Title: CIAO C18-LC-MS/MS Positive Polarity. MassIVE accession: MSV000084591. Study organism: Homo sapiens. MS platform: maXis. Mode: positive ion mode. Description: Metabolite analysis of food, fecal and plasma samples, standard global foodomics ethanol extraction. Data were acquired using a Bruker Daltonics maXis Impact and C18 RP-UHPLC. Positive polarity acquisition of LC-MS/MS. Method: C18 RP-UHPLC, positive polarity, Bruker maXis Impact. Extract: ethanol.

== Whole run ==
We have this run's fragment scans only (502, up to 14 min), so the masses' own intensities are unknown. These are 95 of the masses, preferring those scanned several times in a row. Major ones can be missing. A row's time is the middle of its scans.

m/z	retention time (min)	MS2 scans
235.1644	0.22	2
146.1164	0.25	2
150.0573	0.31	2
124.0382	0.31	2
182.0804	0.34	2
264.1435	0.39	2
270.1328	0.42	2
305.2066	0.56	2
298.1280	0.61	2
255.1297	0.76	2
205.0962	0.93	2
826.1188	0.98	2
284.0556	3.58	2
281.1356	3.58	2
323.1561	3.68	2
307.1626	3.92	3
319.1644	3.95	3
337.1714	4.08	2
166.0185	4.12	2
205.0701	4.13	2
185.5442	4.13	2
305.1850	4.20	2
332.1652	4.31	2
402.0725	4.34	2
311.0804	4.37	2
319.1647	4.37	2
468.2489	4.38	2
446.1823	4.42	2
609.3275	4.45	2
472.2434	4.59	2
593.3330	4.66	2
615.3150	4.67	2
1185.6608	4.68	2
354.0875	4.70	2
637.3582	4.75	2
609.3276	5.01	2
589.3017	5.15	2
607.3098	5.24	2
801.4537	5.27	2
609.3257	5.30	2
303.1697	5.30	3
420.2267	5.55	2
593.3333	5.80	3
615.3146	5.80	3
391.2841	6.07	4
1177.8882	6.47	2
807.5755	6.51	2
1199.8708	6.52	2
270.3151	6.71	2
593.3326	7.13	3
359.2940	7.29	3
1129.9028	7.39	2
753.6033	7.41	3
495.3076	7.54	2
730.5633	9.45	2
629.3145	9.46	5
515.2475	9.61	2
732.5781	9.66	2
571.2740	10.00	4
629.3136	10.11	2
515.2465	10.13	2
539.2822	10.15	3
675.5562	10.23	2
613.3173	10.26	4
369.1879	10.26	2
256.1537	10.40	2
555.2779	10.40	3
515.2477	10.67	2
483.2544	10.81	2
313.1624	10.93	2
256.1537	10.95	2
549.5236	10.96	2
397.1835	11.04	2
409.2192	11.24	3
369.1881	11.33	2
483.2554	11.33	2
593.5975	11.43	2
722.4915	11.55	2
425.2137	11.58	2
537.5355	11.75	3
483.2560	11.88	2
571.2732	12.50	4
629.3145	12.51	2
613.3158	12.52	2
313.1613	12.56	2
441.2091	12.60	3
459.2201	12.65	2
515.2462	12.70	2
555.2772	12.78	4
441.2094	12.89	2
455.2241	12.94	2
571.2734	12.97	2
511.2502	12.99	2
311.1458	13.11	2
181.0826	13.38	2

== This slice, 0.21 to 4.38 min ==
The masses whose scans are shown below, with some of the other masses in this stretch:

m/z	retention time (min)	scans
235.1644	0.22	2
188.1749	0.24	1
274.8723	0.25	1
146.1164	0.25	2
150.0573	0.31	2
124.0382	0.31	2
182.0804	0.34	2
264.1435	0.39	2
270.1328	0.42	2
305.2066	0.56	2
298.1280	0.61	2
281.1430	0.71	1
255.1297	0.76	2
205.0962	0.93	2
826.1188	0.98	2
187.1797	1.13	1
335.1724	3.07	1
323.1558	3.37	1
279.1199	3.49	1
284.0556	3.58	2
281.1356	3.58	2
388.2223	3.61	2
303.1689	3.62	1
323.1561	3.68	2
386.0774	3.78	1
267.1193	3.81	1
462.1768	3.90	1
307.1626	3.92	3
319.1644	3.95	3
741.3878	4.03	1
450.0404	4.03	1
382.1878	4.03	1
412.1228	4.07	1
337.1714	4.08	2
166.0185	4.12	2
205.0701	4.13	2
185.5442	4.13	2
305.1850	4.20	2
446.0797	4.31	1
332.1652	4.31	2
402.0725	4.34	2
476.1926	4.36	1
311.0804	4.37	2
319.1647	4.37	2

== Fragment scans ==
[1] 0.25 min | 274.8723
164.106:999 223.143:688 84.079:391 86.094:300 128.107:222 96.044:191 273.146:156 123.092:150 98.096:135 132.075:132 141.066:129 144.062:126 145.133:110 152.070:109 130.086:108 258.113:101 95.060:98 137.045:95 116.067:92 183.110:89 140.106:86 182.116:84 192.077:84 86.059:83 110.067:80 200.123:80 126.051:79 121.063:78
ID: Formula: undetermined. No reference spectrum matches.

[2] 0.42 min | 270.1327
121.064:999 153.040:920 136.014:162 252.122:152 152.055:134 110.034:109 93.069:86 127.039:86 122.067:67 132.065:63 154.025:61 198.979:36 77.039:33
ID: C13H20NO5+; most likely C13H19NO5 as [M+H]+. No structure assigned. Likely class: Phenols. This scan alone may not settle the call.
Fragment ions: m/z 93.069 C7H9+ (C6H11NO5 lost); m/z 121.064 C8H9O+ (C5H11NO4 lost); m/z 127.039 C6H7O3+ (C7H13NO2 lost); m/z 132.065 C5H10NO3+ (C8H10O2 lost); m/z 136.014 C7H4O3+•; m/z 152.055 C4H10NO5+ (C9H10 lost)

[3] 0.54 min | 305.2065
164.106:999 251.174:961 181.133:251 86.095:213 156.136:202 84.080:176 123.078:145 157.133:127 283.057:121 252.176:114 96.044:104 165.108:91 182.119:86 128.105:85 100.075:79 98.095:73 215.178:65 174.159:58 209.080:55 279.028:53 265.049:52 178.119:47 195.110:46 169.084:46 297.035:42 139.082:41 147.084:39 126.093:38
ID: Neutral losses: 3 H2O to 251.174. By mass alone: 174.159 C8H20N3O+, 100.075 C5H10NO+, 98.095 C6H12N+, 96.044 C5H6NO+, 86.095 C5H12N+, 84.080 C5H10N+. Commonly read as 86.095 (leucine or isoleucine immonium), 84.080 (lysine or pipecolate immonium), though other structures fit. Ranked ion formulas (unconfirmed): C14H29N2O5+, score 0.23. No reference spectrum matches.

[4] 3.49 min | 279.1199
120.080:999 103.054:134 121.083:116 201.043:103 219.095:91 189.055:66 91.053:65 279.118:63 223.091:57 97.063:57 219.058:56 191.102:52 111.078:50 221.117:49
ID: By mass alone: 120.080 C8H10N+, 103.054 C8H7+, 91.053 C7H7+. Commonly read as 120.080 (phenylalanine immonium), though other structures fit. Formula: undetermined. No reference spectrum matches.

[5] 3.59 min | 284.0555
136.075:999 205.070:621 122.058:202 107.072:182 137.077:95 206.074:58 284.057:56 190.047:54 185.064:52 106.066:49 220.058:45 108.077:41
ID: [M+H]+ of C10H12F3NO3S; best candidate, uncertain: Cc1c(OCC(F)(F)F)ccnc1CS(C)(=O)=O.
Candidates for C10H12F3NO3S [M+H]+, with the chance of each: Cc1c(OCC(F)(F)F)ccnc1CS(C)(=O)=O 0.54; Cc1c(OCC(F)(F)F)ccnc1CS(=O)CO 0.08; something else 0.38
Fragment ions: m/z 106.066 C4H9FNO+ (C6H4F2O2S lost); m/z 122.058 C7H8NO+ (C3H5F3O2S lost); m/z 136.075 C8H10NO+ (C2H3F3O2S lost); m/z 205.070 C9H10F3NO+•; m/z 220.058 C9H12F2NOS+ (CHFO2 lost); m/z 284.057 C10H13F3NO3S+ precursor

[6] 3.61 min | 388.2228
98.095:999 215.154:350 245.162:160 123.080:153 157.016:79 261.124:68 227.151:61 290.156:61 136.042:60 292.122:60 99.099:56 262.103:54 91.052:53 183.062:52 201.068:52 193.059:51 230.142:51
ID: By mass alone: 98.095 C6H12N+. Formula: undetermined. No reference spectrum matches.

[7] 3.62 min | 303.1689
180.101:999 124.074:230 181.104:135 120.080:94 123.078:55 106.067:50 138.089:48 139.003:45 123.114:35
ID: By mass alone: 120.080 C8H10N+. Ranked ion formulas (unconfirmed): C17H23N2O3+, score 0.11. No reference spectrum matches.

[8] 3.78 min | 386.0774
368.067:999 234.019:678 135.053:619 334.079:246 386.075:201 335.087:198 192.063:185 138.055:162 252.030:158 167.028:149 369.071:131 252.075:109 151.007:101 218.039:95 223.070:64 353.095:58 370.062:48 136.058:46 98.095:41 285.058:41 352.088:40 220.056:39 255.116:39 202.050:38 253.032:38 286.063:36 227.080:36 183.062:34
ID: C16H15F3N3O3S+; most likely C16H14F3N3O3S as [M+H]+. No structure assigned.

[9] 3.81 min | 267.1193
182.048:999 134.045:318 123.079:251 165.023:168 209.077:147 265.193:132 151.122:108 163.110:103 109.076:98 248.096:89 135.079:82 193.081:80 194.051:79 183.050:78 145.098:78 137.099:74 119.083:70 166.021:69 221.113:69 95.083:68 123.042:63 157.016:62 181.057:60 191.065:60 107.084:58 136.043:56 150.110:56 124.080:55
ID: By mass alone: 151.122 C9H15N2+, 134.045 C5H4N5+, 107.084 C8H11+. Formula: undetermined. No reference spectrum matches.

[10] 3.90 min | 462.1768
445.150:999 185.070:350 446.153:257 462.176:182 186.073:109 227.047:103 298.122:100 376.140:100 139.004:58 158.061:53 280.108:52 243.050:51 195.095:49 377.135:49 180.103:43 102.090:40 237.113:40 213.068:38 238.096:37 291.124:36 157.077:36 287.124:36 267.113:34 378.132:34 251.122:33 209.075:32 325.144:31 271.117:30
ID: C24H24N5O5+; most likely C24H23N5O5 as [M+H]+. No structure assigned.

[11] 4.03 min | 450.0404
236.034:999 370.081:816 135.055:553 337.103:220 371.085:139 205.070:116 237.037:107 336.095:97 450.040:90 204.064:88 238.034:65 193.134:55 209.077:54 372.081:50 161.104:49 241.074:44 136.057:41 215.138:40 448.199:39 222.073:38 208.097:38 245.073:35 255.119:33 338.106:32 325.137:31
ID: [M+H]+ of C16H14F3N3O5S2; a weak lead is Cc1c(OCC(F)(F)F)ccnc1CSc1nc2ccc(OS(=O)(=O)O)cc2[nH]1 or something close to it. Likely class: Benzimidazoles.
Candidates for C16H14F3N3O5S2 [M+H]+, with the chance of each: Cc1c(OCC(F)(F)F)ccnc1CSc1nc2ccc(OS(=O)(=O)O)cc2[nH]1 0.39; Cc1c(OCC(F)(F)F)ccnc1CSc1nc2c(OS(=O)(=O)O)cccc2[nH]1 0.29; something else 0.32
Fragment ions: m/z 205.070 C9H10F3NO+•; m/z 370.081 C16H15F3N3O2S+ (SO3 lost); m/z 450.040 C16H15F3N3O5S2+ precursor

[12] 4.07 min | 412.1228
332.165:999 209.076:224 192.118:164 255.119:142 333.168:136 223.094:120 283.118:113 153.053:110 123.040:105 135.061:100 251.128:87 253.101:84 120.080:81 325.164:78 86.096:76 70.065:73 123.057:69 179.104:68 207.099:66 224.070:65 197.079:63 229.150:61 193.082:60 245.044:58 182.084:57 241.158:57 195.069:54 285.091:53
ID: The ion is C19H23FNO6S+. This scan alone may not settle the call.

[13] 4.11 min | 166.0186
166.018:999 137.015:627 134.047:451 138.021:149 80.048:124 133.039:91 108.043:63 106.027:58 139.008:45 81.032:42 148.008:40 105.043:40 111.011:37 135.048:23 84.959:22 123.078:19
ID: By mass alone: 105.043 C6H5N2+. Formula: undetermined. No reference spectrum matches.

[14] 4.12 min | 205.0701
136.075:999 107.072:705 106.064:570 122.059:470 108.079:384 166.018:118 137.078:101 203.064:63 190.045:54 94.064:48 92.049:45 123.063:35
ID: By mass alone: 136.075 C8H10NO+, 106.064 C7H8N+. Commonly read as 136.075 (tyrosine immonium), though other structures fit. Formula: undetermined. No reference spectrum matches.

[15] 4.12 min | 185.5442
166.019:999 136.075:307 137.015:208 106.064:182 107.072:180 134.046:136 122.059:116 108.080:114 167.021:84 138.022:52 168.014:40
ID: Formula: undetermined. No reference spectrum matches.

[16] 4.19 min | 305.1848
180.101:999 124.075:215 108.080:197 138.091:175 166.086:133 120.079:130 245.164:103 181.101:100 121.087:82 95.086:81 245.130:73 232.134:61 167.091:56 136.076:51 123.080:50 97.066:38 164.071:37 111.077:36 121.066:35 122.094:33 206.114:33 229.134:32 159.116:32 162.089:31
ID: Tentative composition C17H25N2O3+. The call may need more than this one scan.
Candidates for C17H24N2O3 [M+H]+, with the chance of each: CC(NC(Cc1ccccc1)C(=O)O)C(=O)NC1CCCC1 (in silico) 0.11; something else 0.89
Fragment ions: m/z 95.086 C7H11+; m/z 108.080 C7H10N+ (C10H15NO3 lost); m/z 124.075 C7H10NO+ (C10H15NO2 lost); m/z 138.091 C8H12NO+ (C9H13NO2 lost); m/z 180.101 C10H14NO2+ (C7H11NO lost)

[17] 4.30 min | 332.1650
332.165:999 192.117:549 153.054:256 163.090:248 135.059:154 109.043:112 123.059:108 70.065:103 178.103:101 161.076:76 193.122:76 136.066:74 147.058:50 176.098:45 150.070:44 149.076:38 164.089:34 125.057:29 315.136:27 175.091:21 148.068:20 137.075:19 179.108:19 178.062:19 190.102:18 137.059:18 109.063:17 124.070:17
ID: By mass alone: 70.065 C4H8N+. Commonly read as 70.065 (proline immonium), though other structures fit. Formula: undetermined. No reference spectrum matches.

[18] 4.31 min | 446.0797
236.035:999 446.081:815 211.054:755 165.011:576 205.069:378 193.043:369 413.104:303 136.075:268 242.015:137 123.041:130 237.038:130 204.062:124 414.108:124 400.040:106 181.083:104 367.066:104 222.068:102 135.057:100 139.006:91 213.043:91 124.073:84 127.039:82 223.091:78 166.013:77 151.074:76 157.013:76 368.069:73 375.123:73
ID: By mass alone: 136.075 C8H10NO+. Commonly read as 136.075 (tyrosine immonium), though other structures fit. Formula: undetermined. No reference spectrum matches.

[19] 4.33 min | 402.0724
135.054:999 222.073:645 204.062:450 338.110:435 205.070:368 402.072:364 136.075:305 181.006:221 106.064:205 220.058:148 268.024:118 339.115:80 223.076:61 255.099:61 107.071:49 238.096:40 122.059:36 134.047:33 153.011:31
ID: [M+H]+ of C16H14F3N3O4S, probably Cc1c(OCC(F)(F)F)ccnc1CS(=O)(=O)c1nc2ccc(O)cc2[nH]1.
Candidates for C16H14F3N3O4S [M+H]+, with the chance of each: Cc1c(OCC(F)(F)F)ccnc1CS(=O)(=O)c1nc2ccc(O)cc2[nH]1 0.71; Cc1c(OCC(F)(F)F)cc[n+]([O-])c1CS(=O)(=O)c1nc2ccccc2[nH]1 0.04; something else 0.25
Fragment ions: m/z 106.064 C7H8N+; m/z 135.054 C7H7N2O+; m/z 136.075 C8H10NO+; m/z 204.062 C9H9F3NO+ (C7H6N2O3S lost); m/z 205.070 C9H10F3NO+•; m/z 220.058 C12H11FNS+ (C4H4F2N2O4 lost); m/z 268.024 C9H9F3NO3S+ (C7H6N2O lost); m/z 402.072 C16H15F3N3O4S+ precursor

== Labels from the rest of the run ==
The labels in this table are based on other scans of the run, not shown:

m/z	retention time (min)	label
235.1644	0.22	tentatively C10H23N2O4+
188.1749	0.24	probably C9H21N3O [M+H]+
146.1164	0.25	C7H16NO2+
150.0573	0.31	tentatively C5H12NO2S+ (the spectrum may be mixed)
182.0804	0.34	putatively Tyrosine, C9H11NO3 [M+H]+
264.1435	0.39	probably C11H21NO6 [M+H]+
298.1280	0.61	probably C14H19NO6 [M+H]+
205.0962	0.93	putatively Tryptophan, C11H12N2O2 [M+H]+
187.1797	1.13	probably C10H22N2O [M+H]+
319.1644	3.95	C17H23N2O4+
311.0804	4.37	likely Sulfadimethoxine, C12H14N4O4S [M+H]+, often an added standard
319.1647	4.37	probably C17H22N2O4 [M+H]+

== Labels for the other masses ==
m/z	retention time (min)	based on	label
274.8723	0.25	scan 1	unassigned
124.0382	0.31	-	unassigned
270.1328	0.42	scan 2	probably C13H19NO5 [M+H]+
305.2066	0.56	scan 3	unassigned
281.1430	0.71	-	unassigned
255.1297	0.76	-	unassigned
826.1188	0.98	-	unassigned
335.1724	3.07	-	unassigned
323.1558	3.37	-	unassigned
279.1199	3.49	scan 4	unassigned
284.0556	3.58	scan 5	tentatively Cc1c(OCC(F)(F)F)ccnc1CS(C)(=O)=O, C10H12F3NO3S [M+H]+
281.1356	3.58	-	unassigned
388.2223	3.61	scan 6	unassigned
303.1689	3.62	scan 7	unassigned
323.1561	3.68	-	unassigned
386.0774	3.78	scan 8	probably C16H14F3N3O3S [M+H]+
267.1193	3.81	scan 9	unassigned
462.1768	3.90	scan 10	probably C24H23N5O5 [M+H]+
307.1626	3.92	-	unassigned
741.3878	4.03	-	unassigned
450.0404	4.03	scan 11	tentatively Cc1c(OCC(F)(F)F)ccnc1CSc1nc2ccc(OS(=O)(=O)O)cc2[nH]1 or an isomer, C16H14F3N3O5S2 [M+H]+
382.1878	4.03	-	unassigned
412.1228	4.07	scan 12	probably C19H23FNO6S+
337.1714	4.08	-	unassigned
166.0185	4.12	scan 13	unassigned
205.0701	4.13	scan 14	unassigned
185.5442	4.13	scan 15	unassigned
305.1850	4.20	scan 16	tentatively C17H25N2O3+
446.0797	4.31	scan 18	unassigned
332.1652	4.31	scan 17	unassigned
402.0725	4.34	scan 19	likely Cc1c(OCC(F)(F)F)ccnc1CS(=O)(=O)c1nc2ccc(O)cc2[nH]1, C16H14F3N3O4S [M+H]+
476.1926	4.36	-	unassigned